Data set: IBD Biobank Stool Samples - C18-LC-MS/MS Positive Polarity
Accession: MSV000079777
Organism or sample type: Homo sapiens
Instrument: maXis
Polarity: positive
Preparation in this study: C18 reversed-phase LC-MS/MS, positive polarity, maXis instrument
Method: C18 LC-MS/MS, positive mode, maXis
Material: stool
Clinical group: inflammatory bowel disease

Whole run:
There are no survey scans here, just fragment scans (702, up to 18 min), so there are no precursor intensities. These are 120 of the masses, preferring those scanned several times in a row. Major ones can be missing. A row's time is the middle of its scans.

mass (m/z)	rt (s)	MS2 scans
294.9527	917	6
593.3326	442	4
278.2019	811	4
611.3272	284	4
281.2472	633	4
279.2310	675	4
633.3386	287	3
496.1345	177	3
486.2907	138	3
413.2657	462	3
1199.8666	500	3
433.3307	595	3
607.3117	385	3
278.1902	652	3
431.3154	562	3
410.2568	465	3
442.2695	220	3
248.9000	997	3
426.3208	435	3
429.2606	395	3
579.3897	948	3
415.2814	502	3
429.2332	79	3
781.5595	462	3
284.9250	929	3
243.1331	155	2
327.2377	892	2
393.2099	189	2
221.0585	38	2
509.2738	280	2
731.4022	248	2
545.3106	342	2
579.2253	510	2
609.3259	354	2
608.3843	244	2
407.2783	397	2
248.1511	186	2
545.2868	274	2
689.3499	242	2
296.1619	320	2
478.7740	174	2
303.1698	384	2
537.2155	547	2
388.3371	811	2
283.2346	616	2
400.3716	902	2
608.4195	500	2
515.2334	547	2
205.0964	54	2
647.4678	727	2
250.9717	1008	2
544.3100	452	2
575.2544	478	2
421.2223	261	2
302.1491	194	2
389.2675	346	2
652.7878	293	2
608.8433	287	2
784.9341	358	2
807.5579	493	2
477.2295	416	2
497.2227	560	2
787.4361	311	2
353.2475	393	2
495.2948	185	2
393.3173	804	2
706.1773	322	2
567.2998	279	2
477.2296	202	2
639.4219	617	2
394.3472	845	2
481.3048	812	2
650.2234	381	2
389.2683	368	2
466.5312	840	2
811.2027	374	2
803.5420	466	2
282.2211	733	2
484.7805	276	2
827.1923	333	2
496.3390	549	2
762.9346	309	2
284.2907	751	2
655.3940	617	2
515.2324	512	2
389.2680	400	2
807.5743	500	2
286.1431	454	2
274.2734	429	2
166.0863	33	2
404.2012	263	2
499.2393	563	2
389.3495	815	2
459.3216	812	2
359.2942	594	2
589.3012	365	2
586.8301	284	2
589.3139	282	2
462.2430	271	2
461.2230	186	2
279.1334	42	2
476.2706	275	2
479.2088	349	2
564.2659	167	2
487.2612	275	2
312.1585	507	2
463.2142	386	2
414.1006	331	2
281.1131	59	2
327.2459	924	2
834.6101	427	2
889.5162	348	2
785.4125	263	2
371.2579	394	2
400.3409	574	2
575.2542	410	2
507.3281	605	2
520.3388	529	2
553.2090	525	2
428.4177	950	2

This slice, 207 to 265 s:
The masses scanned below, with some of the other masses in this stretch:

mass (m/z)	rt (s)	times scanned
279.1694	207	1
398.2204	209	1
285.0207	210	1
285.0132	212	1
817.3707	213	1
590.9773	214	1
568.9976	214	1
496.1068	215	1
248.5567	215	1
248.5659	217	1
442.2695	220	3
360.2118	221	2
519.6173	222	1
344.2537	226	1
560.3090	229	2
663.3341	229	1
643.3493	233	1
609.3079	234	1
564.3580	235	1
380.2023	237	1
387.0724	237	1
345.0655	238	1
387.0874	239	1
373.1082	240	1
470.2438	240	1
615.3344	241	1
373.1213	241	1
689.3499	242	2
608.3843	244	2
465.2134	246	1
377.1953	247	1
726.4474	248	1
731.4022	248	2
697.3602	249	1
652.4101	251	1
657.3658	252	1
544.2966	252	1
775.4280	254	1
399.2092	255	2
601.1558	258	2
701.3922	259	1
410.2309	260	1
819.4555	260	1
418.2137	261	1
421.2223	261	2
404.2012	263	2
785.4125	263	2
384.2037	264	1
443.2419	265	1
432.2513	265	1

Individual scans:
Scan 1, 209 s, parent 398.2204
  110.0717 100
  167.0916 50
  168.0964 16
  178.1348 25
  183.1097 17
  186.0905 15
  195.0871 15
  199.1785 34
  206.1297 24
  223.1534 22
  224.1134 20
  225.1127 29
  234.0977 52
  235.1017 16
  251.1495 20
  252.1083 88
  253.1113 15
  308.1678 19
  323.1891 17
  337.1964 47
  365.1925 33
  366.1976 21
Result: Neutral losses: C2H5NO2 to 323.1891.

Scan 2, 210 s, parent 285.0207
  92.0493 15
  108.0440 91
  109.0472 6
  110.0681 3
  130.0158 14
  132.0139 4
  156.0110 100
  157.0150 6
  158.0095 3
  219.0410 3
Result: Sulfachloropyridazine, Nc1ccc(S(=O)(=O)Nc2ccc(Cl)nn2)cc1 or a close isomer (C10H9ClN4O2S, [M+H]+). Confidence 0.94. Likely class: Benzene and substituted derivatives.
Ranked candidates for C10H9ClN4O2S [M+H]+: Sulfachloropyridazine, Nc1ccc(S(=O)(=O)Nc2ccc(Cl)nn2)cc1: 0.45 | Sulfaclozine, Nc1ccc(S(=O)(=O)Nc2cncc(Cl)n2)cc1: 0.04 | not listed: 0.51
Annotated peaks: 92.0493 = C6H6N+ | 108.0440 = C6H6NO+ | 130.0158 = C4H5ClN3+ | 156.0110 = C6H6NO2S+

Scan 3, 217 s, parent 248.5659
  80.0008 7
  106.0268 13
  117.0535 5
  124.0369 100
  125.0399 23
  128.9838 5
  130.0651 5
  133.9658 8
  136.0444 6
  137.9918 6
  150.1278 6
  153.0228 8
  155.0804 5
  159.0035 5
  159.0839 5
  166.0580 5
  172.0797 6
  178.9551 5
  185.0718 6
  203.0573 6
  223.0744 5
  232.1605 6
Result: Unknown.

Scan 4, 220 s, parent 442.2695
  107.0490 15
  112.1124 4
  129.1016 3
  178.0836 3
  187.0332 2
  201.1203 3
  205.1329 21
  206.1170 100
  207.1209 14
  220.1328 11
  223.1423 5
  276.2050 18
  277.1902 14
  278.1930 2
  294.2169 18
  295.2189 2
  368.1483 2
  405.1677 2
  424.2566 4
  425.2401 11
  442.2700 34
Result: C25H36N3O4+; most likely C25H35N3O4 as [M+H]+. No structure assigned. Confidence 0.85. Likely class: Phenols.
Ranked candidates for C25H35N3O4 [M+H]+: NCCCCN(CCCNC(=O)CCc1ccc(O)cc1)C(=O)CCc1ccc(O)cc1 (in silico): 0.11 | O=C(CCc1ccc(O)cc1)NCCCCNCCCNC(=O)CCc1ccc(O)cc1 (in silico): 0.05 | not listed: 0.84
Annotated peaks: 107.0490 = C7H7O+ | 112.1124 = C7H14N+ | 205.1329 = C12H17N2O+ | 206.1170 = C12H16NO2+ | 220.1328 = C13H18NO2+ | 223.1423 = C12H19N2O2+ | 276.2050 = C16H26N3O+ | 277.1902 = C16H25N2O2+ | 294.2169 = C16H28N3O2+ | 425.2401 = C25H33N2O4+ | 442.2700 = precursor

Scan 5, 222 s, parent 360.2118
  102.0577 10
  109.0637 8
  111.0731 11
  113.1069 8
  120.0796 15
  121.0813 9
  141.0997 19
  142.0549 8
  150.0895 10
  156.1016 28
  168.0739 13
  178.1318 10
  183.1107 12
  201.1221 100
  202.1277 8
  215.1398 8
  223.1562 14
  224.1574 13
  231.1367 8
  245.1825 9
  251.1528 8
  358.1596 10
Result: Tentative composition C16H30N3O6+. Confidence 0.51.
Ranked candidates for C16H29N3O6 [M+H]+: Asp-Ile-Ile, CCC(C)C(NC(=O)C(NC(=O)C(N)CC(=O)O)C(C)CC)C(=O)O: 0.21 | Asp-Ile-Leu, CCC(C)C(NC(=O)C(N)CC(=O)O)C(=O)NC(CC(C)C)C(=O)O: 0.08 | Asp-Leu-Ile, CCC(C)C(NC(=O)C(CC(C)C)NC(=O)C(N)CC(=O)O)C(=O)O: 0.04 | not listed: 0.67
Annotated peaks: 109.0637 = C7H9O+ | 113.1069 = C6H13N2+ | 120.0796 = C8H10N+ | 156.1016 = C8H14NO2+ | 201.1221 = C9H17N2O3+ | 223.1562 = C13H21NO2+• | 231.1367 = C15H19O2+

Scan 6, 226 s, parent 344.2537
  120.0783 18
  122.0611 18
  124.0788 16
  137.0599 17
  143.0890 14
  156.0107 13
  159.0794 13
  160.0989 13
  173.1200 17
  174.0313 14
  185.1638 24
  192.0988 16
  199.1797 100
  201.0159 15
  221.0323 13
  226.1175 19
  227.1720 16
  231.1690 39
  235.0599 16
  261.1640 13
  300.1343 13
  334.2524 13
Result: Composition C17H34N3O4+; not identified further. This scan alone may not settle the call.

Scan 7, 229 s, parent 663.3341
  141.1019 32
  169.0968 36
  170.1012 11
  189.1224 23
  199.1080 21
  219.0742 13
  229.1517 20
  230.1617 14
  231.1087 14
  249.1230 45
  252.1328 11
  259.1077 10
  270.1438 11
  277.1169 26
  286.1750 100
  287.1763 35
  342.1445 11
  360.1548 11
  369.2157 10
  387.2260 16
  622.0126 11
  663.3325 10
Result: C31H47N6O10+; most likely C31H46N6O10 as [M+H]+. No structure assigned. Confidence 0.88. Likely class: Polypeptides.
Ranked candidates for C31H46N6O10 [M+H]+: CC(NC(=O)C1CCCN1C(=O)C(NC(=O)C(Cc1ccccc1)NC(=O)C(N)CCC(=O)O)C(C)O)C(=O)NC(C(=O)O)C(C)C (in silico): 0.19 | not listed: 0.81
Annotated peaks: 141.1019 = C7H13N2O+ | 169.0968 = C8H13N2O2+ | 189.1224 = C8H17N2O3+ | 199.1080 = C9H15N2O3+ | 231.1087 = C8H15N4O4+ | 249.1230 = C13H17N2O3+ | 252.1328 = C12H18N3O3+ | 259.1077 = C14H15N2O3+ | 270.1438 = C12H20N3O4+ | 277.1169 = C14H17N2O4+ | 286.1750 = C13H24N3O4+ | 342.1445 = C18H20N3O4+ | 360.1548 = C18H22N3O5+ | 369.2157 = C22H29N2O3+ | 387.2260 = C22H31N2O4+ | 663.3325 = precursor

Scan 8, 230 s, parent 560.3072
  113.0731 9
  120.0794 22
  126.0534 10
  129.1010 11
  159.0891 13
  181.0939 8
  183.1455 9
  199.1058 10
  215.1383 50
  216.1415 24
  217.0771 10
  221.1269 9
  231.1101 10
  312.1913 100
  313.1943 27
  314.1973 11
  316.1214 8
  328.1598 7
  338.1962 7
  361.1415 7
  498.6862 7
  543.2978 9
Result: Fragments with one fitting formula: 120.0794 C8H10N+.

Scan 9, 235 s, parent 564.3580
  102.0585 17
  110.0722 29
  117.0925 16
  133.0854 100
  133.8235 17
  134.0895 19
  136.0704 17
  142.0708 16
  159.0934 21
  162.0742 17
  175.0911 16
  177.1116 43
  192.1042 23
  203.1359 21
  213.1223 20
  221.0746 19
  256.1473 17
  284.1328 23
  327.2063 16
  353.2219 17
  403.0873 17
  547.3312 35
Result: Composition C24H54NO13+; not identified further. This scan alone may not settle the call.

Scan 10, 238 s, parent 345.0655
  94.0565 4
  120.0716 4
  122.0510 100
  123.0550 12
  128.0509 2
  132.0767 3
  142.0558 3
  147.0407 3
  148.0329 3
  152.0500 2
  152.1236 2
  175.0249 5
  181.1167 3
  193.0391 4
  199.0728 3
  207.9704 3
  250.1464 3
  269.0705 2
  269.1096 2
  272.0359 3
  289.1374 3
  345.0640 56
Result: Candidate ion formulas, none certain: C15H13N4O4S+ 0.17.

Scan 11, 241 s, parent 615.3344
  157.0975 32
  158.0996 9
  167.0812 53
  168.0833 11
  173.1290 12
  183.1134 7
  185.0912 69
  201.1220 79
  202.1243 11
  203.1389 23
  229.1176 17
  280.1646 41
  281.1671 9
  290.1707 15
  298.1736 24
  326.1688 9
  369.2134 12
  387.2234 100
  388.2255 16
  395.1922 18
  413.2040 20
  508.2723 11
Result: C27H47N6O10+; most likely C27H46N6O10 as [M+H]+. No structure assigned. Confidence 0.98. Likely class: Polypeptides.
Annotated peaks: 157.0975 = C7H13N2O2+ | 167.0812 = C8H11N2O2+ | 185.0912 = C8H13N2O3+ | 201.1220 = C9H17N2O3+ | 203.1389 = C9H19N2O3+ | 280.1646 = C14H22N3O3+ | 290.1707 = C12H24N3O5+ | 326.1688 = C15H24N3O5+

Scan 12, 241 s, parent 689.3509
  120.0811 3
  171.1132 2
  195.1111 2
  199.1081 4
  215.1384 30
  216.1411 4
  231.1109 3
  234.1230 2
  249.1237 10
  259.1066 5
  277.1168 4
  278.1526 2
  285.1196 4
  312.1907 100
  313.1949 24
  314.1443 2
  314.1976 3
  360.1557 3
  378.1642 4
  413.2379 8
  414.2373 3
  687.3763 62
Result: C33H49N6O10+; most likely C33H48N6O10 as [M+H]+. No structure assigned. Confidence 0.93. Likely class: Polypeptides.
Ranked candidates for C33H48N6O10 [M+H]+: CC(C)C(NC(=O)C1CCCN1C(=O)C1CCCN1C(=O)C(NC(=O)C(Cc1ccccc1)NC(=O)C(N)CCC(=O)O)C(C)O)C(=O)O (in silico): 0.21 | not listed: 0.79
Annotated peaks: 215.1384 = C10H19N2O3+ | 249.1237 = C13H17N2O3+ | 259.1066 = C14H15N2O3+ | 277.1168 = C14H17N2O4+ | 312.1907 = C15H26N3O4+ | 378.1642 = C18H24N3O6+

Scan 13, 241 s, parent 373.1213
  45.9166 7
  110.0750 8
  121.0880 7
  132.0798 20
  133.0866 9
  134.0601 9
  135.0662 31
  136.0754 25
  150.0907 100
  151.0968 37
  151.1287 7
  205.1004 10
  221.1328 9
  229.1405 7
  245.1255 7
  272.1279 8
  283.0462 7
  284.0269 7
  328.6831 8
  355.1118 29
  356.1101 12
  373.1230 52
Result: Tentatively Hydroxypioglitazone, CC(O)c1ccc(CCOc2ccc(CC3SC(=O)NC3=O)cc2)nc1 (C19H20N2O4S, [M+H]+). Confidence 0.53.
Ranked candidates for C19H20N2O4S [M+H]+: Hydroxypioglitazone, CC(O)c1ccc(CCOc2ccc(CC3SC(=O)NC3=O)cc2)nc1: 0.53 | CCc1ccc(C(O)COc2ccc(CC3SC(=O)NC3=O)cc2)nc1: 0.10 | CCc1ccc(CCOc2ccc(CC3SC(=O)NC3=O)cc2)[n+]([O-])c1: 0.07 | not listed: 0.30
Annotated peaks: 132.0798 = C9H10N+ | 134.0601 = C8H8NO+ | 136.0754 = C8H10NO+ | 150.0907 = C9H12NO+ | 221.1328 = C17H17+ | 272.1279 = C16H18NO3+ | 355.1118 = C19H19N2O3S+ | 373.1230 = precursor

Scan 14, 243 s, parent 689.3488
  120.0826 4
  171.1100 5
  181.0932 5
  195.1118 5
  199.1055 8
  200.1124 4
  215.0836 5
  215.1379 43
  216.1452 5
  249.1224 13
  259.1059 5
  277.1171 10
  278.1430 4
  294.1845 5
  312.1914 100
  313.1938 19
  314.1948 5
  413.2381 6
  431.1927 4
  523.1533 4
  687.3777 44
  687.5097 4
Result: C33H49N6O10+; most likely C33H48N6O10 as [M+H]+. No structure assigned. Confidence 0.91. Likely class: Polypeptides.
Ranked candidates for C33H48N6O10 [M+H]+: CC(C)C(NC(=O)C1CCCN1C(=O)C1CCCN1C(=O)C(NC(=O)C(Cc1ccccc1)NC(=O)C(N)CCC(=O)O)C(C)O)C(=O)O (in silico): 0.21 | not listed: 0.79
Annotated peaks: 181.0932 = C4H13N4O4+ | 195.1118 = C10H15N2O2+ | 200.1124 = C7H14N5O2+ | 215.0836 = C17H11+ | 215.1379 = C10H19N2O3+ | 216.1452 = C8H18N5O2+ | 249.1224 = C13H17N2O3+ | 259.1059 = C14H15N2O3+ | 294.1845 = C20H24NO+ | 312.1914 = C15H26N3O4+

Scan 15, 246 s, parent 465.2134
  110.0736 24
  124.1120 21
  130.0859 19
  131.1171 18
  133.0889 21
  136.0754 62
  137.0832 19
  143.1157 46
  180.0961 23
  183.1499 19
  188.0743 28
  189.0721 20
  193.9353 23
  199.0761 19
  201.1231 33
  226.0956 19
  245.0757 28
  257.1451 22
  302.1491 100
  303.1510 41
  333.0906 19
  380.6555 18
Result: Fragments with one fitting formula: 136.0754 C8H10NO+, 130.0859 C6H12NO2+, 124.1120 C8H14N+.

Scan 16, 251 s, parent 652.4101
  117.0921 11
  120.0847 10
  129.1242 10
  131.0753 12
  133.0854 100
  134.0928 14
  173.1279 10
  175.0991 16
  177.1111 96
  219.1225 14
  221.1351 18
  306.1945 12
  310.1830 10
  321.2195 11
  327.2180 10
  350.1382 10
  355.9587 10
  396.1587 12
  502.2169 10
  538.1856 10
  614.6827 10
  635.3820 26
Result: Likely HO-PEG14-OH, OCCOCCOCCOCCOCCOCCOCCOCCOCCOCCOCCOCCOCCOCCO (C28H58O15, [M+NH4]+). Confidence 0.84. Likely class: Organooxygen compounds.
Ranked candidates for C28H58O15 [M+NH4]+: HO-PEG14-OH, OCCOCCOCCOCCOCCOCCOCCOCCOCCOCCOCCOCCOCCOCCO: 0.84 | not listed: 0.16
Annotated peaks: 133.0854 = C6H13O3+ | 175.0991 = C11H13NO+• | 177.1111 = C8H17O4+ | 219.1225 = C10H19O5+ | 321.2195 = C23H29O+ | 327.2180 = C21H29NO2+• | 635.3820 = C28H59O15+

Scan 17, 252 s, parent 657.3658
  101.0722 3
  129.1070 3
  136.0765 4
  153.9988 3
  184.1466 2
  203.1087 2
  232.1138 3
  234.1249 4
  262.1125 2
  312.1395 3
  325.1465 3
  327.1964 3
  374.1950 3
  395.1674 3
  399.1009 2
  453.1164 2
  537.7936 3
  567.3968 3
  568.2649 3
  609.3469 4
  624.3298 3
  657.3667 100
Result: Comes out with scan 16, and together they fit one molecule, C28H58O15, as [M+NH4]+ there and [M+Na]+ here. So this ion is probably C28H58NaO15+.

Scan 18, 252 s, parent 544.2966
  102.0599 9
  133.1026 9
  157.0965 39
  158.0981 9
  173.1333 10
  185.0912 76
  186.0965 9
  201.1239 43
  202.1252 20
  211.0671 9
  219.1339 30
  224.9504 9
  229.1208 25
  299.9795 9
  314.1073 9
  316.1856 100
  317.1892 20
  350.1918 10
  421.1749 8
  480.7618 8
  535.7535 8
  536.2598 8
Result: C24H42N5O9+; most likely C24H41N5O9 as [M+H]+. No structure assigned. Confidence 0.96.
Annotated peaks: 157.0965 = C7H13N2O2+ | 185.0912 = C8H13N2O3+ | 201.1239 = C9H17N2O3+ | 211.0671 = C4H11N4O6+ | 219.1339 = C9H19N2O4+ | 229.1208 = C15H17O2+ | 314.1073 = C11H16N5O6+ | 316.1856 = C14H26N3O5+ | 350.1918 = C14H28N3O7+

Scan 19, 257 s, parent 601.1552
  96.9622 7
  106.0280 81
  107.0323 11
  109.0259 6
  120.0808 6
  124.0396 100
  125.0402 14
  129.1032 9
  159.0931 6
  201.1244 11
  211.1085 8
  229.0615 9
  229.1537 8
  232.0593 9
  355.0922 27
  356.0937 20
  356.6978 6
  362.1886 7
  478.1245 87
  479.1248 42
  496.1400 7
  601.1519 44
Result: Likely Nicofuranose, O=C(OCC1OC(O)(COC(=O)c2cccnc2)C(OC(=O)c2cccnc2)C1OC(=O)c1cccnc1)c1cccnc1 or a close isomer (C30H24N4O10, [M+H]+). Confidence 0.71. Likely class: Carboxylic acids and derivatives.
Ranked candidates for C30H24N4O10 [M+H]+: Nicofuranose, O=C(OCC1OC(O)(COC(=O)c2cccnc2)C(OC(=O)c2cccnc2)C1OC(=O)c1cccnc1)c1cccnc1: 0.36 | O=C(OC1C(O)C(O)C(OC(=O)c2cccnc2)C(OC(=O)c2cccnc2)C1OC(=O)c1cccnc1)c1cccnc1: 0.08 | O=C(OCC1OC(OC(=O)c2cccnc2)C(OC(=O)c2cccnc2)C(OC(=O)c2cccnc2)C1O)c1cccnc1 (in silico): 0.03 | O=C(OCC1OC(OC(=O)c2cccnc2)C(O)C(OC(=O)c2cccnc2)C1OC(=O)c1cccnc1)c1cccnc1 (in silico): 0.03 | not listed: 0.50
Annotated peaks: 106.0280 = C6H4NO+ | 120.0808 = C8H10N+ | 124.0396 = C6H6NO2+ | 201.1244 = C12H15N3+• | 232.0593 = C12H10NO4+ | 355.0922 = C18H15N2O6+ | 362.1886 = C27H24N+ | 479.1248 = C28H19N2O6+ | 496.1400 = C29H22NO7+ | 601.1519 = precursor

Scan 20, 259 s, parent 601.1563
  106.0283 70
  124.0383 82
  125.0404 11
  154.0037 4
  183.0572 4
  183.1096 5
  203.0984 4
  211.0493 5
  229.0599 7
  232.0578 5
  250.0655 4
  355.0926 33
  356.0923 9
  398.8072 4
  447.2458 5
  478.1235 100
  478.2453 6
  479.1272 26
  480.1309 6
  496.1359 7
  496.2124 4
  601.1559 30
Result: Likely Nicofuranose, O=C(OCC1OC(O)(COC(=O)c2cccnc2)C(OC(=O)c2cccnc2)C1OC(=O)c1cccnc1)c1cccnc1 or a close isomer (C30H24N4O10, [M+H]+). Confidence 0.72. Likely class: Carboxylic acids and derivatives.
Ranked candidates for C30H24N4O10 [M+H]+: Nicofuranose, O=C(OCC1OC(O)(COC(=O)c2cccnc2)C(OC(=O)c2cccnc2)C1OC(=O)c1cccnc1)c1cccnc1: 0.36 | O=C(OC1C(O)C(O)C(OC(=O)c2cccnc2)C(OC(=O)c2cccnc2)C1OC(=O)c1cccnc1)c1cccnc1: 0.08 | O=C(OCC1OC(OC(=O)c2cccnc2)C(OC(=O)c2cccnc2)C(OC(=O)c2cccnc2)C1O)c1cccnc1 (in silico): 0.03 | O=C(OCC1OC(OC(=O)c2cccnc2)C(O)C(OC(=O)c2cccnc2)C1OC(=O)c1cccnc1)c1cccnc1 (in silico): 0.03 | not listed: 0.50
Annotated peaks: 106.0283 = C6H4NO+ | 124.0383 = C6H6NO2+ | 211.0493 = C12H7N2O2+ | 229.0599 = C12H9N2O3+ | 355.0926 = C18H15N2O6+ | 356.0923 = C22H14NO4+ | 478.1235 = C24H20N3O8+ | 601.1559 = precursor

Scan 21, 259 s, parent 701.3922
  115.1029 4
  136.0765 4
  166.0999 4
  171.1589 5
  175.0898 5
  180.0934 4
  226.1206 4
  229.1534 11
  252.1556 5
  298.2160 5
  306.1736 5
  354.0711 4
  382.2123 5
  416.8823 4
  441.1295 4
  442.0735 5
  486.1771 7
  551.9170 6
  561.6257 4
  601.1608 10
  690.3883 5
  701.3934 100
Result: Tentative composition C30H62NaO16+. This ion alone may not settle the call.

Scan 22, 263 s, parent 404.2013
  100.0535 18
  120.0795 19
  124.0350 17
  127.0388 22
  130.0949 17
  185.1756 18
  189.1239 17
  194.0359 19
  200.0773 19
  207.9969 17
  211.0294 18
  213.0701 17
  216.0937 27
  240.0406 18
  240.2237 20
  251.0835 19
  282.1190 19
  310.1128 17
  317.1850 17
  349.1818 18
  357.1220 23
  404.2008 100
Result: Likely calcium adduct ion: CaC17H36N2O4S+. Confidence 0.59.

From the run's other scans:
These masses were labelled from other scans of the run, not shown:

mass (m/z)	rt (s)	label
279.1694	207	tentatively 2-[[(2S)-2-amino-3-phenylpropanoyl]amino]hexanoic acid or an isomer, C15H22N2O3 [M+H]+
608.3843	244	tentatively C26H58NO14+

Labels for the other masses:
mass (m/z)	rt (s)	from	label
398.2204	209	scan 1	no label
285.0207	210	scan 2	Sulfachloropyridazine or an isomer, C10H9ClN4O2S [M+H]+, often an added standard
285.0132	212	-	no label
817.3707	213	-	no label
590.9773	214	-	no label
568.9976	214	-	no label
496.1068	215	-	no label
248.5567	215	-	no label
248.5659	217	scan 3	no label
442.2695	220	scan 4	probably C25H35N3O4 [M+H]+
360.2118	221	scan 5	tentatively C16H30N3O6+
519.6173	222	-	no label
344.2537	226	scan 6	probably C17H34N3O4+
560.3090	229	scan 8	no label
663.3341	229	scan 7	probably C31H46N6O10 [M+H]+
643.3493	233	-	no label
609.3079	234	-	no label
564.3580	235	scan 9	probably C24H54NO13+
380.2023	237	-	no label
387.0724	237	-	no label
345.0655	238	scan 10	no label
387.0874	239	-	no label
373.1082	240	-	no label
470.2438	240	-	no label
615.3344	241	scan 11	probably C27H46N6O10 [M+H]+
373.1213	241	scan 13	tentatively Hydroxypioglitazone, C19H20N2O4S [M+H]+
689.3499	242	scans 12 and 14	probably C33H48N6O10 [M+H]+
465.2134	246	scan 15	no label
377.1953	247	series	likely an ethoxylated polymer, in a series 44.026 Da apart in neutral mass
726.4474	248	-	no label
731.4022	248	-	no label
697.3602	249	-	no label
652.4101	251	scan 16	likely HO-PEG14-OH, C28H58O15 [M+NH4]+, usually a lab contaminant
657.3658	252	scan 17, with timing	probably [M+Na]+ of the molecule that gives 652.4101 (likely HO-PEG14-OH), usually a lab contaminant
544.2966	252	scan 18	probably C24H41N5O9 [M+H]+
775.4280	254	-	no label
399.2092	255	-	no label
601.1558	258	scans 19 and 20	likely Nicofuranose or an isomer, C30H24N4O10 [M+H]+
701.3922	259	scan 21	tentatively C30H62NaO16+
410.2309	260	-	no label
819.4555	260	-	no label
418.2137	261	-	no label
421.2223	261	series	likely an ethoxylated polymer, in a series 44.026 Da apart in neutral mass
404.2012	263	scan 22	probably a calcium adduct ion
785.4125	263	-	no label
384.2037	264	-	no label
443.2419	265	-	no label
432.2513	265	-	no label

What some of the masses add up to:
- At 251 s, 2 masses probably come from one molecule, likely HO-PEG14-OH (C28H58O15), usually a lab contaminant: 652.4101 [M+NH4]+ and 657.3658 [M+Na]+.